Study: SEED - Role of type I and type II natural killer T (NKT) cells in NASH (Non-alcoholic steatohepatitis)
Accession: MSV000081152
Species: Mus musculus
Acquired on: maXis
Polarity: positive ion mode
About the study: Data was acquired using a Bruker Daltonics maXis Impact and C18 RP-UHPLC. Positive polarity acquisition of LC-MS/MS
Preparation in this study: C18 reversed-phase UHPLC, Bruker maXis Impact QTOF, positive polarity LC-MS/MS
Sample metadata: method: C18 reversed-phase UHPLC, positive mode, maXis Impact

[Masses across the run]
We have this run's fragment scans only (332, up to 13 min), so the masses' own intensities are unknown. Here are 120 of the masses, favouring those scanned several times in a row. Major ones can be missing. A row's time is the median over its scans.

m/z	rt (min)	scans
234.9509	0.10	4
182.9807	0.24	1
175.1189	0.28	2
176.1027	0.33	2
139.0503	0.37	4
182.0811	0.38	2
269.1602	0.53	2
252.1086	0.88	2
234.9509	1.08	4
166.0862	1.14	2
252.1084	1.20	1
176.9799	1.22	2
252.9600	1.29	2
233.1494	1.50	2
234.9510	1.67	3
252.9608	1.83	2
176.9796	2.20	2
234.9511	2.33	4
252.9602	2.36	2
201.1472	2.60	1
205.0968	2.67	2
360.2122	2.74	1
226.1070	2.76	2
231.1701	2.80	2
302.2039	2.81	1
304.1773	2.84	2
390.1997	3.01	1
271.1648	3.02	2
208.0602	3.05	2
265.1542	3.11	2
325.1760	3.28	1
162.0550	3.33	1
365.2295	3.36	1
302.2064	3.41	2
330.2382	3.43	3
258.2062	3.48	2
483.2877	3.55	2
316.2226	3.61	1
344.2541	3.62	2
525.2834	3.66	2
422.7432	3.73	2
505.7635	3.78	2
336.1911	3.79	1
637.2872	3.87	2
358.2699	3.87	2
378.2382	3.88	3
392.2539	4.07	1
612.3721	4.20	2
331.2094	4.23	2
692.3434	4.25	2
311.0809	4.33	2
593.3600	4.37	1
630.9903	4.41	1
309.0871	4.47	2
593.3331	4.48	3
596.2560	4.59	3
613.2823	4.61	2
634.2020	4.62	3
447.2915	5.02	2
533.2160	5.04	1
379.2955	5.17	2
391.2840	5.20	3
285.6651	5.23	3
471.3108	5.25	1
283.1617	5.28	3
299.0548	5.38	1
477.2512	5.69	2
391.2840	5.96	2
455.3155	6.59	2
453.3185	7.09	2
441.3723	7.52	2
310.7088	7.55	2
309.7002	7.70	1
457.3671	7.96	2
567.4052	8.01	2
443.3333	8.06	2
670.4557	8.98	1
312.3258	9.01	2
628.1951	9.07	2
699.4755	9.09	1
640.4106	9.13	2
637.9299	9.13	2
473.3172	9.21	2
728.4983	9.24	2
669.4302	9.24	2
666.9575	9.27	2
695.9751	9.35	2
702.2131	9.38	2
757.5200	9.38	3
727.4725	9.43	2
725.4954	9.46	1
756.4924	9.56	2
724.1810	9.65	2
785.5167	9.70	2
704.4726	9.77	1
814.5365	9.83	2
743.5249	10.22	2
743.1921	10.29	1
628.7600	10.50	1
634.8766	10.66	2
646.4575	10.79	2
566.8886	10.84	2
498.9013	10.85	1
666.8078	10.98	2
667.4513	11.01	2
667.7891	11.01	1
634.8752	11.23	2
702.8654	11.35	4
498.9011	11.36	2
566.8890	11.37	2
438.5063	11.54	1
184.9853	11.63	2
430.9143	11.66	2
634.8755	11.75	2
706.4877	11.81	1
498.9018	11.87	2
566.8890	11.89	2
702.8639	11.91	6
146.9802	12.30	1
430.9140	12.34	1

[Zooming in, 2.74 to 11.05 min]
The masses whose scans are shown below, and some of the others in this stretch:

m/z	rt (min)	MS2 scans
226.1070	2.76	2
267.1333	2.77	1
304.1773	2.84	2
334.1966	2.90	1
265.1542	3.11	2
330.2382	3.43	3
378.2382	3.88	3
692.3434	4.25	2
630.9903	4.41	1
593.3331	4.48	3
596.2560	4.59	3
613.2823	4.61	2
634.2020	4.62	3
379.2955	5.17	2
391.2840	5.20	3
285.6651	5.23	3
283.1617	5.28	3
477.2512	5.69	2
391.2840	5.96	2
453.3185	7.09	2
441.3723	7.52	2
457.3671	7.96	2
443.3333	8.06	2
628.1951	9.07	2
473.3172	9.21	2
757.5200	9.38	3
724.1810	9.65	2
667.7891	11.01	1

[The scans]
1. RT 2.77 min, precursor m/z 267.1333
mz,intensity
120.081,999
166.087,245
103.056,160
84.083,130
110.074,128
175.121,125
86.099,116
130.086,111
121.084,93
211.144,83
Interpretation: [M+H]+ of C13H18N2O4; probably H-Thr-Phe-OH, CC(O)C(N)C(=O)NC(Cc1ccccc1)C(=O)O or a near isomer. (p = 0.80).
Peaks: 120.081 = C8H10N+; 130.086 = C6H12NO2+; 166.087 = C9H12NO2+; 211.144 = C11H19N2O2+

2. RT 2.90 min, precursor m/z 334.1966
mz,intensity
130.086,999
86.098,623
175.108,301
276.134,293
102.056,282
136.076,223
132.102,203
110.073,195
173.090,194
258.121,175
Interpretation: Low-mass fragments fit 136.076 C8H10NO+, 132.102 C6H14NO2+, 130.086 C6H12NO2+. Often a marker: 136.076 (tyrosine immonium); isomers are possible.

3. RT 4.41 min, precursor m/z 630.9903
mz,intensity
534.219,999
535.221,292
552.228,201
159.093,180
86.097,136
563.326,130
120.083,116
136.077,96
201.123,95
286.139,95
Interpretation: Low-mass fragments fit 86.097 C5H12N+.

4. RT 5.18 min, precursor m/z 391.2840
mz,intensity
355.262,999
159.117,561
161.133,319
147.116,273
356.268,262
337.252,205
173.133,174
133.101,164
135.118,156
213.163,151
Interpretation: C24H39O4+; most likely C24H38O4 as [M+H]+. No structure assigned. (p = 0.81). Likely class: Steroids and steroid derivatives.
Structure candidates, most likely first: 0.16 CC(CCC(=O)O)C1CCC2C3CC(=O)C4CC(O)CCC4(C)C3CCC12C as [M+H]+; 0.06 3beta,7beta-Dihydroxychol-5-en-24-oic Acid, CC(CCC(=O)O)C1CCC2C3C(O)C=C4CC(O)CCC4(C)C3CCC12C as [M+H]+; 0.04 Muricholic acid, CC(CCC(=O)O)C1CCC2C3C(O)C(O)C4CC(O)CCC4(C)C3CCC12C as [M+H-H2O]+; 0.04 12alpha-hydroxy-3-oxo-5beta-cholan-24-oate, CC(CCC(=O)O)C1CCC2C3CCC4CC(=O)CCC4(C)C3CC(O)C12C as [M+H]+; 0.70 not listed
Peaks: 133.101 = C10H13+; 135.118 = C10H15+; 147.116 = C11H15+; 159.117 = C12H15+; 161.133 = C12H17+; 173.133 = C13H17+; 213.163 = C16H21+; 337.252 = C24H33O+; 355.262 = C24H35O2+

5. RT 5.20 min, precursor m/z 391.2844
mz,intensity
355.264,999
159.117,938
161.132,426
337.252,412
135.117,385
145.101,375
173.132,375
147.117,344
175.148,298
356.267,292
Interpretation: C24H39O4+; most likely C24H38O4 as [M+H]+. No structure assigned. (p = 0.81). Likely class: Steroids and steroid derivatives.
Structure candidates, most likely first: 0.16 CC(CCC(=O)O)C1CCC2C3CC(=O)C4CC(O)CCC4(C)C3CCC12C as [M+H]+; 0.06 3beta,7beta-Dihydroxychol-5-en-24-oic Acid, CC(CCC(=O)O)C1CCC2C3C(O)C=C4CC(O)CCC4(C)C3CCC12C as [M+H]+; 0.04 Muricholic acid, CC(CCC(=O)O)C1CCC2C3C(O)C(O)C4CC(O)CCC4(C)C3CCC12C as [M+H-H2O]+; 0.04 12alpha-hydroxy-3-oxo-5beta-cholan-24-oate, CC(CCC(=O)O)C1CCC2C3CCC4CC(=O)CCC4(C)C3CC(O)C12C as [M+H]+; 0.70 not listed
Peaks: 135.117 = C10H15+; 145.101 = C11H13+; 147.117 = C11H15+; 159.117 = C12H15+; 161.132 = C12H17+; 173.132 = C13H17+; 175.148 = C13H19+; 337.252 = C24H33O+; 355.264 = C24H35O2+

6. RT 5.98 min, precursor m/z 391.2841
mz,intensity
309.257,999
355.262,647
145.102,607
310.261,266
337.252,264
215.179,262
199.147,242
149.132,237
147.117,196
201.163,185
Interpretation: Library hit: 12-Ketolithocholic acid; C24H38O4; [M+H]+; C12(C)C(=O)CC3C(CCC4CC(O)CCC43C)C1CCC2C(C)CCC(=O)O. (Lipids and lipid-like molecules > Steroids and steroid derivatives).
Peaks: 145.102 = C11H13+; 147.117 = C11H15+; 149.132 = C11H17+; 199.147 = C15H19+; 201.163 = C15H21+; 215.179 = C16H23+; 309.257 = C23H33+; 337.252 = C24H33O+; 355.262 = C24H35O2+

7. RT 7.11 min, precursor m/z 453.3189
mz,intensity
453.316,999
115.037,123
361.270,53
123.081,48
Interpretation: C24H46NaO6+; most likely C24H46O6 as [M+Na]+. No structure assigned. (p = 0.91).
Peaks: 115.037 = C3H8NaO3+; 123.081 = C8H11O+; 361.270 = C21H38NaO3+; 453.316 = precursor

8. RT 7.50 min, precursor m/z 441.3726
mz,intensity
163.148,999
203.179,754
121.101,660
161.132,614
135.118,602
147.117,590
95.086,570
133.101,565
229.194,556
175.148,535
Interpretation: Composition C30H49O2+; not identified further. (p = 1.00). Likely class: Prenol lipids.
Peaks: 95.086 = C7H11+; 121.101 = C9H13+; 133.101 = C10H13+; 135.118 = C10H15+; 147.117 = C11H15+; 161.132 = C12H17+; 163.148 = C12H19+; 175.148 = C13H19+; 203.179 = C15H23+; 229.194 = C17H25+

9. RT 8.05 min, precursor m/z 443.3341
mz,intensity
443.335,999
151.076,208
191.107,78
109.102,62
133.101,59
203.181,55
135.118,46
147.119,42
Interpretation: Low-mass fragments fit 151.076 C9H11O2+, 133.101 C10H13+, 109.102 C8H13+.

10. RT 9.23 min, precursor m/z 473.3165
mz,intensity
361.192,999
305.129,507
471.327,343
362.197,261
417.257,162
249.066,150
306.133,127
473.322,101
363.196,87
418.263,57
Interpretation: C29H46O3P+; most likely C29H45O3P as [M+H]+. No structure assigned. (p = 0.93). Likely class: Benzene and substituted derivatives.
Structure candidates for C29H45O3P [M+H]+, most likely first: 0.25 CC(C)(C)c1ccc(OP(C)(=O)Oc2ccc(C(C)(C)C)cc2C(C)(C)C)c(C(C)(C)C)c1; 0.14 bis(2,4-ditert-butylphenyl) methyl phosphite, COP(Oc1ccc(C(C)(C)C)cc1C(C)(C)C)Oc1ccc(C(C)(C)C)cc1C(C)(C)C; 0.11 Cc1cc(C(C)(C)C)c(OP(O)Oc2ccc(C(C)(C)C)cc2C(C)(C)C)c(C(C)(C)C)c1; 0.50 not listed
Peaks: 305.129 = C17H22O3P+; 361.192 = C21H30O3P+; 473.322 = precursor

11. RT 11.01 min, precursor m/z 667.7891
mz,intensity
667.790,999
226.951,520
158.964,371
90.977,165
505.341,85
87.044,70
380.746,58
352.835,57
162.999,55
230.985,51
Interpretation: Likely inorganic or metal-containing ion. (p = 0.80)

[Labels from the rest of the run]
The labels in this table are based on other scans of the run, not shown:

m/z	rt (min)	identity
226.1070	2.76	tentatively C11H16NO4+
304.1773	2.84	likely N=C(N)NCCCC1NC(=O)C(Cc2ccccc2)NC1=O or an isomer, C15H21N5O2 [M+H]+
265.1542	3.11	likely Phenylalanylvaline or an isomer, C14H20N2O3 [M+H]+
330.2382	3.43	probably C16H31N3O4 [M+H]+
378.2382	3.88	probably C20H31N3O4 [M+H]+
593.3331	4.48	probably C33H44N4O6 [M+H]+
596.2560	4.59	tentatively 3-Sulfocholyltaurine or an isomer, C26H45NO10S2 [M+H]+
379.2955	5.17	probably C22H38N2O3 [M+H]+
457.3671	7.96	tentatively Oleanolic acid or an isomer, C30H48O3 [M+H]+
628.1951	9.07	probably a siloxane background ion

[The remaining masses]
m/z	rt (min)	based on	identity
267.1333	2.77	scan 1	likely H-Thr-Phe-OH or an isomer, C13H18N2O4 [M+H]+
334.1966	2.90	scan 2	unassigned
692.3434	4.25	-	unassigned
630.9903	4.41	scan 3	unassigned
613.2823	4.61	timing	probably [M+NH4]+ of the molecule that gives 596.2560 (tentatively 3-Sulfocholyltaurine or an isomer)
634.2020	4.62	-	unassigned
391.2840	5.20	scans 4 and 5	probably C24H38O4 [M+H]+
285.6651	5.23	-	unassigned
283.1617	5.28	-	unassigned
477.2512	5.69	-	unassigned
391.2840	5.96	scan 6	putatively 12-Ketolithocholic acid, C24H38O4 [M+H]+
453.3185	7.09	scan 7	probably C24H46O6 [M+Na]+
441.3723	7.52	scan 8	C30H49O2+
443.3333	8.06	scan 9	unassigned
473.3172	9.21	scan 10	probably C29H45O3P [M+H]+
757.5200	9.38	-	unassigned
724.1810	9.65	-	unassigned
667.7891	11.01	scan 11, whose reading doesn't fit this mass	unassigned

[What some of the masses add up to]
- At 4.59 min, 2 masses probably come from one molecule, tentatively 3-Sulfocholyltaurine or an isomer (C26H45NO10S2): 596.2560 [M+H]+ and 613.2823 [M+NH4]+.